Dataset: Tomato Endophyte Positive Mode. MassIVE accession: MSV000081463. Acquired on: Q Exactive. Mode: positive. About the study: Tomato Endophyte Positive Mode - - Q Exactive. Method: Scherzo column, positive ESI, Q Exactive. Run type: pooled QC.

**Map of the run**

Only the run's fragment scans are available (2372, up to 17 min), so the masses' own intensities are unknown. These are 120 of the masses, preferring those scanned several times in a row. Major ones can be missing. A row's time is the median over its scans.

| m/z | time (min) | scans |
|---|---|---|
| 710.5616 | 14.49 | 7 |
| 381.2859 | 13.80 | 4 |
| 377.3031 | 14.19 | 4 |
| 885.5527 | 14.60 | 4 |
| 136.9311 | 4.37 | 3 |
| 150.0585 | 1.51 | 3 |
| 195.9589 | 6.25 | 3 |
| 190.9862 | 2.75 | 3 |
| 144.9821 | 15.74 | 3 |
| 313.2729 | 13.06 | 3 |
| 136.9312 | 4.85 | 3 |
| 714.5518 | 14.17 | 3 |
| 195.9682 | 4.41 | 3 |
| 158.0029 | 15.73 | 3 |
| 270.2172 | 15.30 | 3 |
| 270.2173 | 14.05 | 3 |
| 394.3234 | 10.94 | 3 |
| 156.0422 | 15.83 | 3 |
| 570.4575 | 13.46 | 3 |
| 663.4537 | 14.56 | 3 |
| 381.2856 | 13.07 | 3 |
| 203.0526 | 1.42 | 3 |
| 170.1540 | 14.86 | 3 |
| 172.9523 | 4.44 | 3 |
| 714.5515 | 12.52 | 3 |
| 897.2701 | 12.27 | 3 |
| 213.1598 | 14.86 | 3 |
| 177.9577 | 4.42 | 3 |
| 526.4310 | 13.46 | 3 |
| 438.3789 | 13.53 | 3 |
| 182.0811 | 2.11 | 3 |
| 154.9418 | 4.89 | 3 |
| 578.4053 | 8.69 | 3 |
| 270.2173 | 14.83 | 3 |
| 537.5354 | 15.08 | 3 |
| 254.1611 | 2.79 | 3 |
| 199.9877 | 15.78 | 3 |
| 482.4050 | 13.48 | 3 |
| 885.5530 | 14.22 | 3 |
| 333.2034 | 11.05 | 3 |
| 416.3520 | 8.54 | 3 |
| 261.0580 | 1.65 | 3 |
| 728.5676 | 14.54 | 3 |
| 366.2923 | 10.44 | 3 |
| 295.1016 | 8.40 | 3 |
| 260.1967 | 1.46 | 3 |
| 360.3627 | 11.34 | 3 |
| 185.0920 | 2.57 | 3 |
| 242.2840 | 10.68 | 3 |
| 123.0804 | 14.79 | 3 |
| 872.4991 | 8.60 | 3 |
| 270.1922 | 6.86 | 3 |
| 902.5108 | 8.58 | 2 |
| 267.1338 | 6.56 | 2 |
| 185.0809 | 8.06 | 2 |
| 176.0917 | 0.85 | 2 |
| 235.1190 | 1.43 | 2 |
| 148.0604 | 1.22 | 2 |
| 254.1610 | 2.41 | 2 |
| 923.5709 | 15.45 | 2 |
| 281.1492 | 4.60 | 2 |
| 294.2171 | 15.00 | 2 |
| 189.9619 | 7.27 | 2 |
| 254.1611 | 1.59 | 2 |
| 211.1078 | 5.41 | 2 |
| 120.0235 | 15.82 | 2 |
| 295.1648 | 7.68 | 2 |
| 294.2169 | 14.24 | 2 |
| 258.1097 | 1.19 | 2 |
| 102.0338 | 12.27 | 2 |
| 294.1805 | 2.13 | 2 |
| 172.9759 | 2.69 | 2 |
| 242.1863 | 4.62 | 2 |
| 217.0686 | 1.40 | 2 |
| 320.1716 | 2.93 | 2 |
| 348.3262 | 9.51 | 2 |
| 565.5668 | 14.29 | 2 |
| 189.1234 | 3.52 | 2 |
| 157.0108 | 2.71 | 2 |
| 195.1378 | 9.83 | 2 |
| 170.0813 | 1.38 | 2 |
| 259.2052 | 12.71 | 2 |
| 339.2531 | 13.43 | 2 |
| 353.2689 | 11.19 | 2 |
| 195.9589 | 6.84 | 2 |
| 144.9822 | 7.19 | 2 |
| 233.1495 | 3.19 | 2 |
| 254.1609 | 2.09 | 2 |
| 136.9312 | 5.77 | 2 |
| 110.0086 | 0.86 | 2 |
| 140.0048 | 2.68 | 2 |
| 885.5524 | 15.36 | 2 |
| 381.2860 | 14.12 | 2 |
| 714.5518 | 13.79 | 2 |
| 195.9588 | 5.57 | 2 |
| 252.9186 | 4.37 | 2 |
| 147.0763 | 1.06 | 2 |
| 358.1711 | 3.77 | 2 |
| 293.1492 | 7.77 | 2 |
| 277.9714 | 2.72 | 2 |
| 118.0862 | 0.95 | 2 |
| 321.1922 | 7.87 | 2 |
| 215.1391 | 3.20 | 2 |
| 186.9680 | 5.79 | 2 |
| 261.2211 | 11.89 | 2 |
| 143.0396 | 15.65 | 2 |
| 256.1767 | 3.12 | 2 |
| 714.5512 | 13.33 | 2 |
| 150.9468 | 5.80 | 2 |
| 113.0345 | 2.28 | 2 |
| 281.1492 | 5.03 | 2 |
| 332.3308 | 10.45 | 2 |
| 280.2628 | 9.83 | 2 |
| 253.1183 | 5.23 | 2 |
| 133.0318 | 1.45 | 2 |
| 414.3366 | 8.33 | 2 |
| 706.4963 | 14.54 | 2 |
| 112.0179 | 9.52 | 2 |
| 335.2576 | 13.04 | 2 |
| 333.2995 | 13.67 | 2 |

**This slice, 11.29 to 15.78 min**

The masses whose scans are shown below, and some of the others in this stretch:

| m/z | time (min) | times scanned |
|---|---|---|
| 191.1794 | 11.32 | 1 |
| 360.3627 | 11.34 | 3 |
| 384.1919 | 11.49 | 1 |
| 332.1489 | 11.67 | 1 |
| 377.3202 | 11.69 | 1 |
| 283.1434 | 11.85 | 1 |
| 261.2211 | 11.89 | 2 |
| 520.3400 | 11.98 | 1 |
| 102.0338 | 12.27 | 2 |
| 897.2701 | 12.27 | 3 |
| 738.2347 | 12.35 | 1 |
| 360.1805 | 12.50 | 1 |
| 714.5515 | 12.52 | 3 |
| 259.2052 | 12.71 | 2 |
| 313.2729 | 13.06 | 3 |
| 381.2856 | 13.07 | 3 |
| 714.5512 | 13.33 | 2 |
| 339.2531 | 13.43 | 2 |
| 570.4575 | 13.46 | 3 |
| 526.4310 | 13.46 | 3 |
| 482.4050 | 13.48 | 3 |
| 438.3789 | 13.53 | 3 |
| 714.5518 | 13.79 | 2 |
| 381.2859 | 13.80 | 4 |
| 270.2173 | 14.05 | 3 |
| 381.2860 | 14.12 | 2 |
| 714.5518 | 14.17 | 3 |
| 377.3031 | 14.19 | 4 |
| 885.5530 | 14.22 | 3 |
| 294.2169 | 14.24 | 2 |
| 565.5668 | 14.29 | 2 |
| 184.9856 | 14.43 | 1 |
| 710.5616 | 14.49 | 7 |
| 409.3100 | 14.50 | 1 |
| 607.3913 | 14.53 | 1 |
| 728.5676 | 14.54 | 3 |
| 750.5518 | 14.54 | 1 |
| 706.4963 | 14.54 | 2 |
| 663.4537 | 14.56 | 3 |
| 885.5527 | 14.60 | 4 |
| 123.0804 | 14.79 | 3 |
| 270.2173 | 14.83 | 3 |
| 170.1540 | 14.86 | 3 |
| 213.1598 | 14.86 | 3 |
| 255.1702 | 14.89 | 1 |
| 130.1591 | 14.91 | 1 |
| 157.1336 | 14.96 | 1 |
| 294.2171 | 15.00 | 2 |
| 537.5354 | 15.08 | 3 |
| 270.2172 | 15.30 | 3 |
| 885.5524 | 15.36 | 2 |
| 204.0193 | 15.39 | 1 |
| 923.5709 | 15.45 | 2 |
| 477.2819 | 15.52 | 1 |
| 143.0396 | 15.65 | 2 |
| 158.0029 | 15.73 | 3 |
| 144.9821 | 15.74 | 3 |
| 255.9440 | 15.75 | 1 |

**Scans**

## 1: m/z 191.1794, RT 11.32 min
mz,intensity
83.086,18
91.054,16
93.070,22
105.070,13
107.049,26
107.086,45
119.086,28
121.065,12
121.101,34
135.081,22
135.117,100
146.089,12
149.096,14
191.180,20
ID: Composition C14H23+; not identified further.
Peaks:
83.086 C6H11+ (C8H12 lost)
91.054 C7H7+ (C7H16 lost)
93.070 C7H9+ (C7H14 lost)
105.070 C8H9+ (C6H14 lost)
107.086 C8H11+ (C6H12 lost)
119.086 C9H11+ (C5H12 lost)
121.101 C9H13+ (C5H10 lost)
135.117 C10H15+ (C4H8 lost)
191.180 precursor

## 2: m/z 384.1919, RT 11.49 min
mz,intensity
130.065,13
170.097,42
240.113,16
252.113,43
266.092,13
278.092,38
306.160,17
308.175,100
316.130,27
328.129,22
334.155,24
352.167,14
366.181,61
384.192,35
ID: Ion C21H26N3O4+, likely [M+H]+ of C21H25N3O4; structure open.
Peaks:
130.065 C9H8N+
170.097 C12H12N+
240.113 C14H14N3O+ (C7H12O3 lost)
252.113 C15H14N3O+ (C6H12O3 lost)
266.092 C15H12N3O2+ (C6H14O2 lost)
278.092 C18H14O3+•
306.160 C19H20N3O+ (C2H6O3 lost)
308.175 C19H22N3O+ (C2H4O3 lost)
316.130 C16H18N3O4+ (C5H8 lost)
328.129 C17H18N3O4+ (C4H8 lost)
334.155 C20H20N3O2+
352.167 C20H22N3O3+ (CH4O lost)
366.181 C21H24N3O3+ (H2O lost)
384.192 precursor

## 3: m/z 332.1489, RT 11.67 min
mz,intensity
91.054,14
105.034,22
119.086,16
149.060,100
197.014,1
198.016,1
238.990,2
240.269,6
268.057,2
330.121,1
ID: Ion C18H22NO5+, likely [M+NH4]+ of C18H18O5; structure open.
Peaks:
91.054 C7H7+
105.034 C7H5O+
119.086 C9H11+
149.060 C9H9O2+ (C9H13NO3 lost)
Ranked candidates for C18H18O5 [M+NH4]+:
Diethylene glycol dibenzoate, O=C(OCCOCCOC(=O)c1ccccc1)c1ccccc1: 31%
2-phenyl-2-[(2-phenyl-1,3-dioxolan-2-yl)oxy]-1,3-dioxolane, c1ccc(C2(OC3(c4ccccc4)OCCO3)OCCO2)cc1: 4%
something else: 65%

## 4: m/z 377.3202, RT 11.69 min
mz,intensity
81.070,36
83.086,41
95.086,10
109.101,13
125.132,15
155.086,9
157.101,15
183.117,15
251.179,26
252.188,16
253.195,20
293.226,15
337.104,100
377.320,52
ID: Composition C28H41+; not identified further. Class: Steroids and steroid derivatives.
Peaks:
81.070 C6H9+
83.086 C6H11+
95.086 C7H11+
109.101 C8H13+
125.132 C9H17+
155.086 C12H11+
157.101 C12H13+
183.117 C14H15+ (C14H26 lost)
251.179 C19H23+ (C9H18 lost)
252.188 C19H24+•
253.195 C19H25+ (C9H16 lost)
293.226 C22H29+ (C6H12 lost)
377.320 precursor
Ranked candidates:
CC(C)C(C)C=CC(C)C1CCC2C3=CC=C4C=CCCC4(C)C3=CCC21C as [M+H]+: 10%
1alpha-hydroxyvitamin D2, C=C1C(=CC=C2CCCC3(C)C2CCC3C(C)C=CC(C)C(C)C)CC(O)CC1O as [M+H-2H2O]+: 3%
something else: 87%

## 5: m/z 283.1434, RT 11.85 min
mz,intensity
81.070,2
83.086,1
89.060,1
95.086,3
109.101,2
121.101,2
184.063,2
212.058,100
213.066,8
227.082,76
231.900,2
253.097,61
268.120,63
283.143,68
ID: Tentative composition C17H19N2O2+.
Peaks:
212.058 C12H8N2O2+•
213.066 C12H9N2O2+ (C5H10 lost)
227.082 C13H11N2O2+ (C4H8 lost)
253.097 C15H13N2O2+ (C2H6 lost)
268.120 C16H16N2O2+•
283.143 precursor

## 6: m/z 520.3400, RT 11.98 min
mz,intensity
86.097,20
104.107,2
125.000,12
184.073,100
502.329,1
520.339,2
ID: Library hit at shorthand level: LPC 18:2 | C26H50NO7P | [M+H]+. Double-bond position and branching are not determined.
Peaks:
86.097 C5H12N+
104.107 C5H14NO+
125.000 C2H6O4P+
184.073 C5H15NO4P+
520.339 precursor

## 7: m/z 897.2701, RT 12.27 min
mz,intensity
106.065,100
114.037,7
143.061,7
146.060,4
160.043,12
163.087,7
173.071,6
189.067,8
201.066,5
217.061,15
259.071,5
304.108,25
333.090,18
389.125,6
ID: By mass alone: 143.061 C9H7N2+, 106.065 C7H8N+. Formula: undetermined. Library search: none.

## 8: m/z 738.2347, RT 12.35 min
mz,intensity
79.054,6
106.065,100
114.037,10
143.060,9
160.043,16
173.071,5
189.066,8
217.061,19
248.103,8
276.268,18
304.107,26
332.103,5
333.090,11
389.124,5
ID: By mass alone: 143.060 C9H7N2+, 106.065 C7H8N+, 79.054 C6H7+. Formula: undetermined. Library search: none.

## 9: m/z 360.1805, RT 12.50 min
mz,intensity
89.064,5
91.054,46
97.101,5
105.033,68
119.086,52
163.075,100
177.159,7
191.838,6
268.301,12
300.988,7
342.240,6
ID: Tentatively Di(propylene glycol) dibenzoate, CC(COCC(C)OC(=O)c1ccccc1)OC(=O)c1ccccc1 or a related isomer (C20H22O5, [M+NH4]+). Class: Benzene and substituted derivatives.
Peaks:
91.054 C7H7+
97.101 C7H13+
105.033 C7H5O+
119.086 C9H11+
163.075 C10H11O2+ (C10H15NO3 lost)
Ranked candidates for C20H22O5 [M+NH4]+:
Di(propylene glycol) dibenzoate, CC(COCC(C)OC(=O)c1ccccc1)OC(=O)c1ccccc1: 46%
2-(2-benzoyloxypropoxy)propyl benzoate, CC(COC(=O)c1ccccc1)OCC(C)OC(=O)c1ccccc1: 20%
2-(1-benzoyloxypropan-2-yloxy)propyl benzoate, CC(COC(=O)c1ccccc1)OC(C)COC(=O)c1ccccc1: 11%
3-(3-benzoyloxypropoxy)propyl benzoate, O=C(OCCCOCCCOC(=O)c1ccccc1)c1ccccc1: 5%
something else: 18%

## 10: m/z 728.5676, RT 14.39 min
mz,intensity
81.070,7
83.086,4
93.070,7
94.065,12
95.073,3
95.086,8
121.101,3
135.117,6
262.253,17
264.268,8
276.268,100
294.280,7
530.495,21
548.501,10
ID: [M+H]+ of HexCer 35:2;O3, C41H77NO9.
Peaks:
81.070 C6H9+
93.070 C7H9+
94.065 C6H8N+
95.086 C7H11+
135.117 C10H15+
262.253 C18H32N+
264.268 C18H34N+
276.268 C19H34N+
294.280 C19H36NO+
530.495 C35H64NO2+ (C6H14O7 lost)
548.501 C35H66NO3+ (C6H12O6 lost)

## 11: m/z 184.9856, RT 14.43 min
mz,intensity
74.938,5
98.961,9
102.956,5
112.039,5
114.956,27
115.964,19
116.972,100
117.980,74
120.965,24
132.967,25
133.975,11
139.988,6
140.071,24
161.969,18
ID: Reads as inorganic or metal-containing ion.

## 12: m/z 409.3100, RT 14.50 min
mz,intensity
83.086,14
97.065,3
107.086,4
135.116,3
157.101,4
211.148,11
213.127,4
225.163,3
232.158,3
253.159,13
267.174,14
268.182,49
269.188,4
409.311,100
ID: Tentative composition C28H41O2+. Class: Steroids and steroid derivatives.
Peaks:
83.086 C6H11+
97.065 C6H9O+
107.086 C8H11+
135.116 C10H15+
157.101 C12H13+
211.148 C16H19+ (C12H22O2 lost)
213.127 C15H17O+ (C13H24O lost)
225.163 C17H21+ (C11H20O2 lost)
253.159 C18H21O+ (C10H20O lost)
267.174 C19H23O+ (C9H18O lost)
268.182 C19H24O+•
409.311 precursor

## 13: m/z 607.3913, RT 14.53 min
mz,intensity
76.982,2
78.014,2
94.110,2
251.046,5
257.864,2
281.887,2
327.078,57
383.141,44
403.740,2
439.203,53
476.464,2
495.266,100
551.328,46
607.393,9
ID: Ion C38H56O4P+, likely [M+H]+ of C38H55O4P; structure open. Class: Organic phosphoric acids and derivatives.
Peaks:
251.046 C12H12O4P+
327.078 C18H16O4P+
383.141 C22H24O4P+
439.203 C26H32O4P+ (C12H24 lost)
495.266 C30H40O4P+ (C8H16 lost)
551.328 C34H48O4P+ (C4H8 lost)
607.393 precursor
Ranked candidates for C38H55O4P [M+H]+:
CC(C)(C)c1ccc(OP(=O)(Oc2ccc(C(C)(C)C)cc2C(C)(C)C)Oc2ccc(C(C)(C)C)cc2C(C)(C)C)cc1 (in silico): 15%
(2-tert-butylphenyl) bis(2,4-ditert-butylphenyl) phosphate, CC(C)(C)c1ccc(OP(=O)(Oc2ccccc2C(C)(C)C)Oc2ccc(C(C)(C)C)cc2C(C)(C)C)c(C(C)(C)C)c1: 14%
something else: 71%

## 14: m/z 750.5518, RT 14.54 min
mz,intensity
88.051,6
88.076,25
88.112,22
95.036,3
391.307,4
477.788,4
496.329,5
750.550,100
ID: Appears at about the same time as scan 10, and together they fit one molecule, C41H77NO9, as [M+H]+ there and [M+Na]+ here. Probably HexCer 35:2;O3, C41H77NO9, as [M+Na]+. This ion alone may not settle the call.
Peaks:
88.076 C4H10NO+
88.112 C5H14N+
95.036 C5H5NO+•
391.307 C21H43O6+
496.329 C27H46NO7+
750.550 precursor

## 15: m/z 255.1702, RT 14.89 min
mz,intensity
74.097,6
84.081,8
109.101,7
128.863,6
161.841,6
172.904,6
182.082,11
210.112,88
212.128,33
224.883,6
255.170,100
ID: Composition C13H23N2O3+; not identified further.
Peaks:
74.097 C4H12N+ (C9H11NO3 lost)
84.081 C5H10N+ (C8H13NO3 lost)
109.101 C8H13+ (C5H10N2O3 lost)
182.082 C9H12NO3+ (C4H11N lost)
210.112 C11H16NO3+ (C2H7N lost)
212.128 C11H18NO3+ (C2H5N lost)
255.170 precursor

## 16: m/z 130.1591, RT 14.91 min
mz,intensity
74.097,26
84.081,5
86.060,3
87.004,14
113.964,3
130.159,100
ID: Composition C8H20N+; not identified further.

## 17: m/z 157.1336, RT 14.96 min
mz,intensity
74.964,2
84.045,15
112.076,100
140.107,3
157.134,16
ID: Ion C8H17N2O+, likely [M+H]+ of C8H16N2O; structure open.
Peaks:
84.045 C4H6NO+ (C4H11N lost)
112.076 C6H10NO+ (C2H7N lost)
157.134 precursor
Ranked candidates for C8H16N2O [M+H]+:
N-[3-(dimethylamino)propyl]prop-2-enamide, C=CC(=O)NCCCN(C)C: 33%
3-(ethylamino)-2-methylidenepentanamide, C=C(C(N)=O)C(CC)NCC: 4%
something else: 63%

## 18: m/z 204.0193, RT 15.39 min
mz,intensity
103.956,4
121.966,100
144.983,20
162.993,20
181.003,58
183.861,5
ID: Reads as metal adduct ion.

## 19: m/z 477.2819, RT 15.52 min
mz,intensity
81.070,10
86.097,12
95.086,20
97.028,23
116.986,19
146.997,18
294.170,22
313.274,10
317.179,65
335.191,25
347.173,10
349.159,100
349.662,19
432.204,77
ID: By mass alone: 97.028 C5H5O2+, 95.086 C7H11+, 86.097 C5H12N+, 81.070 C6H9+. Formula: undetermined. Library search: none.

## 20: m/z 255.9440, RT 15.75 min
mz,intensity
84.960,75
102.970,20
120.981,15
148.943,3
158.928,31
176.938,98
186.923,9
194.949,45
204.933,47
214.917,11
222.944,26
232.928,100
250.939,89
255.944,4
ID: Reads as inorganic or metal-containing ion.

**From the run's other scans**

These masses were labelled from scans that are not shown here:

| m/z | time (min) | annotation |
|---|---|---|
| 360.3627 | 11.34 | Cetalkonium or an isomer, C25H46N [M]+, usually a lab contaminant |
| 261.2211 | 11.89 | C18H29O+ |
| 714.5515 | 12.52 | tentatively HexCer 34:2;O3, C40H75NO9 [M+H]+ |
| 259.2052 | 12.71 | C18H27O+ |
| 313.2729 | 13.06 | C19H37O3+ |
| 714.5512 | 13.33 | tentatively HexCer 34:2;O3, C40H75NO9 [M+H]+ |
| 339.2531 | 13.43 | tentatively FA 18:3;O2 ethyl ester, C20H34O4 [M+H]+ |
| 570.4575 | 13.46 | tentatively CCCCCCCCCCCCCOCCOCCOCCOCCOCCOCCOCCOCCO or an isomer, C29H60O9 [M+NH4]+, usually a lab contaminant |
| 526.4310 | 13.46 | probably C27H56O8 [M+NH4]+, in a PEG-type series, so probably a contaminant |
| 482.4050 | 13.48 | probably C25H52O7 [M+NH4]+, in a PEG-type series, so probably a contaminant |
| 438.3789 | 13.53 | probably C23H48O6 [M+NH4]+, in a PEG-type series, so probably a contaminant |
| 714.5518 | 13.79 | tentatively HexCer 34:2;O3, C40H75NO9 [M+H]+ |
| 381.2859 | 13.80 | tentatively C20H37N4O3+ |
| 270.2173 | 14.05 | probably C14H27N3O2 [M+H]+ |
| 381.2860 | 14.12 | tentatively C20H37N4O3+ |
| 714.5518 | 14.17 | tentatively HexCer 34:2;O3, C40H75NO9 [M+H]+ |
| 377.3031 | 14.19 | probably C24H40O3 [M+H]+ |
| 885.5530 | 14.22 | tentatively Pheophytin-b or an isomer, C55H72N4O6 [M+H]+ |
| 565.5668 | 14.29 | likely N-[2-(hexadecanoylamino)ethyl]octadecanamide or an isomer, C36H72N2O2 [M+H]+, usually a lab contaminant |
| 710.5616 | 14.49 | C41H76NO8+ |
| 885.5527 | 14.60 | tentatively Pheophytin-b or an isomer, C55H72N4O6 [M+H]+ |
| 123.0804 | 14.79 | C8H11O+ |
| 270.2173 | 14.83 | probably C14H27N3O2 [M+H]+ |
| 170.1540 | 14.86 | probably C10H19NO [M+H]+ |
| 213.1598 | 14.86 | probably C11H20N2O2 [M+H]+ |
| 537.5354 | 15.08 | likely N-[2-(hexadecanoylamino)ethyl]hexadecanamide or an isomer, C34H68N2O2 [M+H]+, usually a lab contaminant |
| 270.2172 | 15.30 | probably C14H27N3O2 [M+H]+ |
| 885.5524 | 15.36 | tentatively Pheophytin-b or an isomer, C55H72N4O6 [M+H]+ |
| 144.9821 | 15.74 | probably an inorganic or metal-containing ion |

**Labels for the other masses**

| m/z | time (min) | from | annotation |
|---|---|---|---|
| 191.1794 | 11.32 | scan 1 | C14H23+ |
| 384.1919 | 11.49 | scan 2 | probably C21H25N3O4 [M+H]+ |
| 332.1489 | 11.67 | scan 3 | probably C18H18O5 [M+NH4]+ |
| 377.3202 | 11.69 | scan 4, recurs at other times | C28H41+ (perhaps background, or a peak's tail) |
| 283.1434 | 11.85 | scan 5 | tentatively C17H19N2O2+ |
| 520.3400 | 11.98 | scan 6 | putatively LPC 18:2, C26H50NO7P [M+H]+ |
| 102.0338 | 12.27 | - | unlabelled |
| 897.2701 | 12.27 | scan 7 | unlabelled |
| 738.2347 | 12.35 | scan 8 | unlabelled |
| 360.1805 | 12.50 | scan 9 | tentatively Di(propylene glycol) dibenzoate or an isomer, C20H22O5 [M+NH4]+, usually a lab contaminant |
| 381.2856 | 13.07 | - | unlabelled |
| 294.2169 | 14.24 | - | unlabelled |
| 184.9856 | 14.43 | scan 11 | probably an inorganic or metal-containing ion |
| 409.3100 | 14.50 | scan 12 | tentatively C28H41O2+ |
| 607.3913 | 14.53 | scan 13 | probably C38H55O4P [M+H]+ |
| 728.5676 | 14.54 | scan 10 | HexCer 35:2;O3, C41H77NO9 [M+H]+ |
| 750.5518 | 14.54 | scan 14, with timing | probably [M+Na]+ of the molecule that gives 728.5676 (HexCer 35:2;O3) |
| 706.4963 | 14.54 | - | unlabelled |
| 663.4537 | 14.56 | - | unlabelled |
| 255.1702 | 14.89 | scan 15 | C13H23N2O3+ |
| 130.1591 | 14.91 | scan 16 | probably C8H20N+ |
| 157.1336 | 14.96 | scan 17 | probably C8H16N2O [M+H]+ |
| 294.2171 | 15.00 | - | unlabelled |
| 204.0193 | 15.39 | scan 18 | probably a metal adduct ion |
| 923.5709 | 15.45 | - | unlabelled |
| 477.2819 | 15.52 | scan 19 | unlabelled |
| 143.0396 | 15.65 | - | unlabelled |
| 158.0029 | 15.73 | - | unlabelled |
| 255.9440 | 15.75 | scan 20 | probably an inorganic or metal-containing ion |

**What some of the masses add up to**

- At 14.54 min, 2 masses probably come from one molecule, HexCer 35:2;O3 (C41H77NO9): 728.5676 [M+H]+ and 750.5518 [M+Na]+.